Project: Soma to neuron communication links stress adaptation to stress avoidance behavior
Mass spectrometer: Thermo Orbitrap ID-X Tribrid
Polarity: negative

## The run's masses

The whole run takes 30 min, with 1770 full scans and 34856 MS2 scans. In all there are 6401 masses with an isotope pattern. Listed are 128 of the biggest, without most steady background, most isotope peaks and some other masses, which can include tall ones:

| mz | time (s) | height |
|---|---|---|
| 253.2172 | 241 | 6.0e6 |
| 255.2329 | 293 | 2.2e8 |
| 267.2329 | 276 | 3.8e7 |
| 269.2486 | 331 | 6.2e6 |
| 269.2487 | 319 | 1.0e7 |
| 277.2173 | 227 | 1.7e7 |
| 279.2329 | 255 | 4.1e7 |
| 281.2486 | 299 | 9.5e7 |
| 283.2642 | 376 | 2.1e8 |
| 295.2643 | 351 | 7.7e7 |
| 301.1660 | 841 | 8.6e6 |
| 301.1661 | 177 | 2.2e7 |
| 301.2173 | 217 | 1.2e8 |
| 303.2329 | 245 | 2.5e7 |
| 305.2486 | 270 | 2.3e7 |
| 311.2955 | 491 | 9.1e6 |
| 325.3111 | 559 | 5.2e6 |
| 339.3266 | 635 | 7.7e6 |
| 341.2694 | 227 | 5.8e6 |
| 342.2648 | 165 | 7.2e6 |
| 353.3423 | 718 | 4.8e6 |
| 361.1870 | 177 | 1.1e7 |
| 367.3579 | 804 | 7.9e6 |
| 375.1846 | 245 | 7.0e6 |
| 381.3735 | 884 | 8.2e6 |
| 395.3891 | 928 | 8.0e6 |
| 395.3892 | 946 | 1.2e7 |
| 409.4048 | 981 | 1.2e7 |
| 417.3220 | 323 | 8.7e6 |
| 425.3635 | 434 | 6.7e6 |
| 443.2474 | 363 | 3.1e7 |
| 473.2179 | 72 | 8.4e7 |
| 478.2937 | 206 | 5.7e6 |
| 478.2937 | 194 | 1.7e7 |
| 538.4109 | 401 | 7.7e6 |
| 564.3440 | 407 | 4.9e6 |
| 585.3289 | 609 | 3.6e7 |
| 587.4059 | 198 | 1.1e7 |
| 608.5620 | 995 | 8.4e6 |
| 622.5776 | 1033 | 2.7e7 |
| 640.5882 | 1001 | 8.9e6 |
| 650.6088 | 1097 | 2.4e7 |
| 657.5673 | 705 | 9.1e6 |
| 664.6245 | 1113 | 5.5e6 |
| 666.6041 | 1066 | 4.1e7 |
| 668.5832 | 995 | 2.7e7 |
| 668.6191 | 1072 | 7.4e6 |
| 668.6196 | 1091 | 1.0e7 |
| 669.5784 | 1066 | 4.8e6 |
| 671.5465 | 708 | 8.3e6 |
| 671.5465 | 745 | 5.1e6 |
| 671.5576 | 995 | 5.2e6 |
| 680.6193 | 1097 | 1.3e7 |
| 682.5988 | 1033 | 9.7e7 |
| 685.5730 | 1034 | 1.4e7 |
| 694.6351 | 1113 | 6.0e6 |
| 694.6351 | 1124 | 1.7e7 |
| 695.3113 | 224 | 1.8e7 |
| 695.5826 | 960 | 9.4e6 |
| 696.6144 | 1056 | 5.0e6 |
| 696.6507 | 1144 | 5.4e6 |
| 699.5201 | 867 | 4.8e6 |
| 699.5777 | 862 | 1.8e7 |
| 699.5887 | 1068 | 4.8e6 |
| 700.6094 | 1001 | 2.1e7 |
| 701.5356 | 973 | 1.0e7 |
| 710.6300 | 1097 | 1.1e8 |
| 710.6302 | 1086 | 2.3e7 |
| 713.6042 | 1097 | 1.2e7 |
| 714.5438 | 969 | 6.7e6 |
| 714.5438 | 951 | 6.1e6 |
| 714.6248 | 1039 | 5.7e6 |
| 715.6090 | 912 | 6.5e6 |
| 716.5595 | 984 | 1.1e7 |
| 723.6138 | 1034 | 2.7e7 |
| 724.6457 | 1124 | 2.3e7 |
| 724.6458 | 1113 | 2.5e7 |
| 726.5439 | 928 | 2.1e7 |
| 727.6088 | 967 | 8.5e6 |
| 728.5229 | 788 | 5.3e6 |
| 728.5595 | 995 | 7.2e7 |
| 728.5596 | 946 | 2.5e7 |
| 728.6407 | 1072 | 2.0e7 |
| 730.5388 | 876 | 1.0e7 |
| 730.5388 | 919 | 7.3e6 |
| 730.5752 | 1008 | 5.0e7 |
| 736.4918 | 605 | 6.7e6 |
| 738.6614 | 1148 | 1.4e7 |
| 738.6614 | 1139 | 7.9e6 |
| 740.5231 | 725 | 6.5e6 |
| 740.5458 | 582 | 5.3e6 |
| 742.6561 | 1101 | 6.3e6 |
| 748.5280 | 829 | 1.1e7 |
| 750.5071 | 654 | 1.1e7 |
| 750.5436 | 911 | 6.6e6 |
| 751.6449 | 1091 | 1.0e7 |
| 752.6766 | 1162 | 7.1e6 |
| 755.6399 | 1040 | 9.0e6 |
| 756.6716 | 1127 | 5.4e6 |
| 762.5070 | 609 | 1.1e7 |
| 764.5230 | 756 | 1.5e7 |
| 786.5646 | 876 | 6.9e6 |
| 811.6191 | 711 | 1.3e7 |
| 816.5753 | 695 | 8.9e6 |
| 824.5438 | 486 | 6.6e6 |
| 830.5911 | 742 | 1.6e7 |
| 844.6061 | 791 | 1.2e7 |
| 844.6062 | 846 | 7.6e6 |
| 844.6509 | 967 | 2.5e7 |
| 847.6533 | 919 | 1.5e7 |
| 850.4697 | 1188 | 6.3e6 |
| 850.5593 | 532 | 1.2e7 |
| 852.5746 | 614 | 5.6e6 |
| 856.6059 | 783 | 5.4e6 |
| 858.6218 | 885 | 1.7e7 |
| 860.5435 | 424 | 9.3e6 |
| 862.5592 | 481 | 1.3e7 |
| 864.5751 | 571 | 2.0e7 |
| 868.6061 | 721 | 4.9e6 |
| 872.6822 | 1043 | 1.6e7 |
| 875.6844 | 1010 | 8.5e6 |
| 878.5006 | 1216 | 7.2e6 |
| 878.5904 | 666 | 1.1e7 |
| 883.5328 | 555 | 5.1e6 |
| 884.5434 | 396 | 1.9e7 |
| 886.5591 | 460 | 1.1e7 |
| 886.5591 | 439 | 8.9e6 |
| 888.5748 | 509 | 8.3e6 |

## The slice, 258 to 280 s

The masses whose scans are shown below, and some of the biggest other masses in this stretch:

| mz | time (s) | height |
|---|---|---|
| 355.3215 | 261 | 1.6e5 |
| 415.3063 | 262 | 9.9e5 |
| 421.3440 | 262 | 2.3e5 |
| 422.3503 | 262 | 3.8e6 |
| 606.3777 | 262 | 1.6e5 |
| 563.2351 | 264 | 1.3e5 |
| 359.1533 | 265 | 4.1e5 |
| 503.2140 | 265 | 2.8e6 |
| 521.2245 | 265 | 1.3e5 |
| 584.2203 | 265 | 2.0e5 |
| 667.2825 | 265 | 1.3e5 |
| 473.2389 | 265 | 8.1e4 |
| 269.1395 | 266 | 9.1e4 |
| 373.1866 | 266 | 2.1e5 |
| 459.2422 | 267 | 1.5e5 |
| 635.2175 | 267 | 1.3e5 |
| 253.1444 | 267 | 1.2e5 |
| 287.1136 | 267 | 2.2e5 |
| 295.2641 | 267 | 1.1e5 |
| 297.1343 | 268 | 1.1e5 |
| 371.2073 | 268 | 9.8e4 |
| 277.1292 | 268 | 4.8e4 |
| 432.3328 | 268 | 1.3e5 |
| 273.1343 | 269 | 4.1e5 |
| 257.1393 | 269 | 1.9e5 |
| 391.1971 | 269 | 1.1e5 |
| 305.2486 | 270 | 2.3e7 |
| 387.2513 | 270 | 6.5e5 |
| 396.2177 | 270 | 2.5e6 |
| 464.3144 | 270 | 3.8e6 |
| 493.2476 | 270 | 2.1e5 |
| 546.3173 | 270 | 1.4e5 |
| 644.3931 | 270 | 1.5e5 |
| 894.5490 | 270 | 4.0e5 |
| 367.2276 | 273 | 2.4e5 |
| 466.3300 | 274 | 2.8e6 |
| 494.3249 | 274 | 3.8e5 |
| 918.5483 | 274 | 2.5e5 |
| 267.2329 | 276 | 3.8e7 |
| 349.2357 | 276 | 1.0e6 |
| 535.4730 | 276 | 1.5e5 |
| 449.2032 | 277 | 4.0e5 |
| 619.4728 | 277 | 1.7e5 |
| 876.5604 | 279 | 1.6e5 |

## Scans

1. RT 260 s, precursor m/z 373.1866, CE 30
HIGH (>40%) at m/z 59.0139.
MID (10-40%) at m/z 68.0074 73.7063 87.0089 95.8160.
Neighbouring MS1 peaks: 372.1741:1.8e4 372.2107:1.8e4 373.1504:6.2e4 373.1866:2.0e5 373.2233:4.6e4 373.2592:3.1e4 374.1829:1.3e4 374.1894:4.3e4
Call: Best ion formula, uncertain: C18H29O8-.
Assigned peaks: m/z 87.0089 C3H3O3-; m/z 59.0139 C2H3O2-

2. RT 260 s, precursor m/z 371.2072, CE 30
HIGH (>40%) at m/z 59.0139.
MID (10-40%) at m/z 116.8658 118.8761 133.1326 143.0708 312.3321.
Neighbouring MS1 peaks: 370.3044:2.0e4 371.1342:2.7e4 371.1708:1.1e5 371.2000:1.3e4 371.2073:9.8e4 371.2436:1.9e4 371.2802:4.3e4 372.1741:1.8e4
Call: Best ion formula, uncertain: C19H31O7-. The spectrum may be mixed.
Assigned peaks: m/z 143.0708 C7H11O3-; m/z 59.0139 C2H3O2-

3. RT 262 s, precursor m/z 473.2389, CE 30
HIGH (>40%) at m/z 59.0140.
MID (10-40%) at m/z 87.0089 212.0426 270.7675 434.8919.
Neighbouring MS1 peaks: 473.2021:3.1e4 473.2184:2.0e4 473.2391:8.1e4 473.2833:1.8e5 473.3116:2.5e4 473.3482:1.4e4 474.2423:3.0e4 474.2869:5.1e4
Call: Best ion formula, uncertain: C23H37O10-. This ion alone may not settle the call. The spectrum may be mixed.
Assigned peaks: m/z 87.0089 C3H3O3-; m/z 59.0140 C2H3O2-

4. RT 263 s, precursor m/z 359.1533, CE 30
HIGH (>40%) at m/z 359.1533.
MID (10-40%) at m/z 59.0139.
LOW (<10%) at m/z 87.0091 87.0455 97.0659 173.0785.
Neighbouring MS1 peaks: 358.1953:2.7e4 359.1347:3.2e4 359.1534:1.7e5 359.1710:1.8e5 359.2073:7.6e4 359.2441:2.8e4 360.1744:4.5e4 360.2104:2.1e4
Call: Candidate ion formulas, none certain: C17H27O6S-, score 0.23. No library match. The spectrum may be mixed.

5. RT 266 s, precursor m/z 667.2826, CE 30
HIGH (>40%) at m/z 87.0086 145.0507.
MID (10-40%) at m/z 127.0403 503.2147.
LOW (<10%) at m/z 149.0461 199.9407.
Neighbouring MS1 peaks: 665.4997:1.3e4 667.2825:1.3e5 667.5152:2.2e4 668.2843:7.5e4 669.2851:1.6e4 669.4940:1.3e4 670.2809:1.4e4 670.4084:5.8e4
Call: Candidate ion formulas, none certain: C30H51O12S2-, score 0.37. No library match.

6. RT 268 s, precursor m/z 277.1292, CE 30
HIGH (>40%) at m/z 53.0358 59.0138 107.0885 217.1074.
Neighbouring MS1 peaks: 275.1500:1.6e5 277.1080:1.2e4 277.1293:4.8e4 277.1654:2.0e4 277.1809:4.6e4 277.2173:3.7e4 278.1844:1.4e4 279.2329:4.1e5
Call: Best ion formula, uncertain: C12H21O7-. The spectrum may be mixed.
Assigned peaks: m/z 217.1074 C10H17O5-; m/z 59.0138 C2H3O2-

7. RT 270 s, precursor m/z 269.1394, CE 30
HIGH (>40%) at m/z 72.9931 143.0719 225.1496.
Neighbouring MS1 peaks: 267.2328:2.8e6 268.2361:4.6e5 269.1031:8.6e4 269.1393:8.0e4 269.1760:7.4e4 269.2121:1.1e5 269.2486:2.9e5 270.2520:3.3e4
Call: Best ion formula, uncertain: C14H21O5-. A better scan would help confirm this. The spectrum may be mixed.
Assigned peaks: m/z 225.1496 C13H21O3-; m/z 143.0719 C7H11O3-; m/z 72.9931 C2HO3-

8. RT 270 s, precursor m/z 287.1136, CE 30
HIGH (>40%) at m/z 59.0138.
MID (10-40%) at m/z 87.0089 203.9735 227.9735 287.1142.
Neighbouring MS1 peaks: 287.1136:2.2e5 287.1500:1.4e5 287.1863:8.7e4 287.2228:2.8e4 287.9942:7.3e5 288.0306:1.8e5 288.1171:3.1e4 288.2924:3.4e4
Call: Best ion formula, uncertain: C13H19O7-. The spectrum may be mixed.
Assigned peaks: m/z 287.1142 C13H19O7- precursor; m/z 87.0089 C3H3O3-; m/z 59.0138 C2H3O2-

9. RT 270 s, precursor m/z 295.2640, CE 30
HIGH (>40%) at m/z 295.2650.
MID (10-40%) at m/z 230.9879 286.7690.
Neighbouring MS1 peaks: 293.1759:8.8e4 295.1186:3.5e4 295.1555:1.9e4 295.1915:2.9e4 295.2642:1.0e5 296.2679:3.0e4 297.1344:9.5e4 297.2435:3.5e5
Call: Best ion formula, uncertain: C19H35O2-. This ion alone may not settle the call.

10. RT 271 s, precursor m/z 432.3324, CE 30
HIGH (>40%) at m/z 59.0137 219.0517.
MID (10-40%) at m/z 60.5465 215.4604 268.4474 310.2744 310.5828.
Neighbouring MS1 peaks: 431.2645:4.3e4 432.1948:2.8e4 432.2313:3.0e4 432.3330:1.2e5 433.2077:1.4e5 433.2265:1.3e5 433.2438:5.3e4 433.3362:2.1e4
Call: Best ion formula, uncertain: C23H46NO6-. A better scan would help confirm this.

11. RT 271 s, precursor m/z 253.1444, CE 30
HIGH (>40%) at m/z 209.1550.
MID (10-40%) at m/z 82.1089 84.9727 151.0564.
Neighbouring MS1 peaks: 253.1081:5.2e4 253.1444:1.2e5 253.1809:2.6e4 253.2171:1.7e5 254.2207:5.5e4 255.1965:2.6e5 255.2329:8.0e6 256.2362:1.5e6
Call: Likely formula C14H22O4 ([M-H]-, ion C14H21O4-). The spectrum may be mixed.
Assigned peaks: m/z 209.1550 C13H21O2-
Structure candidates for C14H22O4 [M-H]-, most likely first: C=C1C(=O)OC(CCCCCCCC)C1C(=O)O: 0.26; 4-methyl-2-octyl-5-oxo-2H-furan-3-carboxylic acid, CCCCCCCCC1OC(=O)C(C)=C1C(=O)O: 0.03; not listed: 0.71

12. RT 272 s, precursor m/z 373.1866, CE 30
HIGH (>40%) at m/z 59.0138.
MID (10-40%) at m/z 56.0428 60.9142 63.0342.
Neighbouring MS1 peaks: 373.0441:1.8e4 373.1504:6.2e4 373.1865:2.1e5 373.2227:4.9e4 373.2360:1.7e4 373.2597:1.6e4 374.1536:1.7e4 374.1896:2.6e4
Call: Best ion formula, uncertain: C18H29O8-.
Assigned peaks: m/z 59.0138 C2H3O2-

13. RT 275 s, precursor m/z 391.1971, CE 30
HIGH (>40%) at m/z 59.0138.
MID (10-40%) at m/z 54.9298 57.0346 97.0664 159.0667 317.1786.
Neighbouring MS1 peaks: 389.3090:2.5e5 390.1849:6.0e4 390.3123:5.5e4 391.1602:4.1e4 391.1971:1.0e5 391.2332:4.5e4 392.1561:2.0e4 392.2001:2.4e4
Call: The ion is C18H31O9-.
Assigned peaks: m/z 159.0667 C7H11O4-; m/z 97.0664 C6H9O-; m/z 59.0138 C2H3O2-; m/z 57.0346 C3H5O-

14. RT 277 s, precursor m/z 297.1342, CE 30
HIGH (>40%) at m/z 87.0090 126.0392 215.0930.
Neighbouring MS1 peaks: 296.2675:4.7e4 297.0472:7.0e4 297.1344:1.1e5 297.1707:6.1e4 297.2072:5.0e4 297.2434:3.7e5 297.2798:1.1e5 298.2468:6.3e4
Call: Best ion formula, uncertain: C15H21O6-. The spectrum may be mixed.
Assigned peaks: m/z 215.0930 C10H15O5-; m/z 87.0090 C3H3O3-

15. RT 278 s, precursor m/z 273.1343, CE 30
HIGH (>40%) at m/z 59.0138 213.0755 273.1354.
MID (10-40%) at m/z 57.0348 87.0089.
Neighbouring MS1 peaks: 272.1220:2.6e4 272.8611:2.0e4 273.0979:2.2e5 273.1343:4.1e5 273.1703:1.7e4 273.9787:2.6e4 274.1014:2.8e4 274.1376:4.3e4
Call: The ion is C13H21O6-.
Assigned peaks: m/z 273.1354 C13H21O6- precursor; m/z 87.0089 C3H3O3-; m/z 59.0138 C2H3O2-; m/z 57.0348 C3H5O-

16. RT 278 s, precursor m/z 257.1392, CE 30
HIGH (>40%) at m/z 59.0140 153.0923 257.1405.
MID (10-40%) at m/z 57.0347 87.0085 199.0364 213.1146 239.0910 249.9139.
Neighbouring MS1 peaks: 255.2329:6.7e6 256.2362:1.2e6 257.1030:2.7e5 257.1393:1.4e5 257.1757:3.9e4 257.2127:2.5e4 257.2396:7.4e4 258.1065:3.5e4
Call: The ion is C13H21O5-.
Assigned peaks: m/z 257.1405 C13H21O5- precursor; m/z 153.0923 C9H13O2-; m/z 87.0085 C3H3O3-; m/z 59.0140 C2H3O2-; m/z 57.0347 C3H5O-

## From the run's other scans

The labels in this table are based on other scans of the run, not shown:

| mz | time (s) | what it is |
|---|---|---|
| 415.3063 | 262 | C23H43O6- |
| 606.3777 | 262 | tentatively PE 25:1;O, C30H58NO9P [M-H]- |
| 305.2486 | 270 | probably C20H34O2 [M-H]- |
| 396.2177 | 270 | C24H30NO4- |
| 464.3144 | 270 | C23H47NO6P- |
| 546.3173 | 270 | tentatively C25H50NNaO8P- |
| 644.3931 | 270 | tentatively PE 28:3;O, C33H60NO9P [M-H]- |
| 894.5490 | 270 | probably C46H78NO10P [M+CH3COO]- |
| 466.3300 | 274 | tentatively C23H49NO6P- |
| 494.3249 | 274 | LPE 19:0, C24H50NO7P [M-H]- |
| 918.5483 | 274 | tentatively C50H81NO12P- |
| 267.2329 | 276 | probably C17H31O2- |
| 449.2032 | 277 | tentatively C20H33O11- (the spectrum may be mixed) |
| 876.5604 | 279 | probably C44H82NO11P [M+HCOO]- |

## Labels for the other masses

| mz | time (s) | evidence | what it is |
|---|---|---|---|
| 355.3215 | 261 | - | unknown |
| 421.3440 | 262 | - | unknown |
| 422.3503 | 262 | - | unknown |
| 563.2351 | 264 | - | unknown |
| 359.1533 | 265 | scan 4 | unknown |
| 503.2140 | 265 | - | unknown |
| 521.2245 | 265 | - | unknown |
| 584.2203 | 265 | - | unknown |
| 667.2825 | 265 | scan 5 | unknown |
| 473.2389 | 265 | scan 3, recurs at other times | tentatively C23H37O10- (the spectrum may be mixed) (perhaps background, or a peak's tail) |
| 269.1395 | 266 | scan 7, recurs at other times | tentatively C14H21O5- (the spectrum may be mixed) (perhaps background, or a peak's tail) |
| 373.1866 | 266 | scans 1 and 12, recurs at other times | tentatively C18H29O8- (perhaps background, or a peak's tail) |
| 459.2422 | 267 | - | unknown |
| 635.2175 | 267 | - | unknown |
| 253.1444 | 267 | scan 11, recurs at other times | probably C14H22O4 [M-H]- (the spectrum may be mixed) (perhaps background, or a peak's tail) |
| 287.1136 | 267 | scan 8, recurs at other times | tentatively C13H19O7- (the spectrum may be mixed) (perhaps background, or a peak's tail) |
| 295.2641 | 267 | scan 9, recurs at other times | tentatively C19H35O2- (perhaps background, or a peak's tail) |
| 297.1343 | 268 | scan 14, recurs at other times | tentatively C15H21O6- (the spectrum may be mixed) (perhaps background, or a peak's tail) |
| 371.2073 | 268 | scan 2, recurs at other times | tentatively C19H31O7- (the spectrum may be mixed) (perhaps background, or a peak's tail) |
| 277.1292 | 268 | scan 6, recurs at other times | tentatively C12H21O7- (the spectrum may be mixed) (perhaps background, or a peak's tail) |
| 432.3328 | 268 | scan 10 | tentatively C23H46NO6- |
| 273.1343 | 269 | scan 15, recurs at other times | C13H21O6- (perhaps background, or a peak's tail) |
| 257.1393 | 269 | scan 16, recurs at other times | C13H21O5- (perhaps background, or a peak's tail) |
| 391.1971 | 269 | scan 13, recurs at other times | C18H31O9- (perhaps background, or a peak's tail) |
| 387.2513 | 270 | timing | probably [M-H+CH3COONa]- of the molecule that gives 305.2486 (C20H34O2) |
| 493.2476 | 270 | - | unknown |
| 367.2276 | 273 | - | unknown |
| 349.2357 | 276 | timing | probably [M-H+CH3COONa]- of the molecule that gives 267.2329 (C17H32O2) |
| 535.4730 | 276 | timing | probably [2M-H]- of the molecule that gives 267.2329 (C17H32O2) |
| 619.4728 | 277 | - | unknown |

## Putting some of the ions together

- At 270 s, 2 masses probably come from one molecule, C20H34O2: 305.2486 [M-H]- and 387.2513 [M-H+CH3COONa]-.
- At 276 s, 3 masses probably come from one molecule, C17H32O2: 267.2329 [M-H]-, 349.2357 [M-H+CH3COONa]- and 535.4730 [2M-H]-.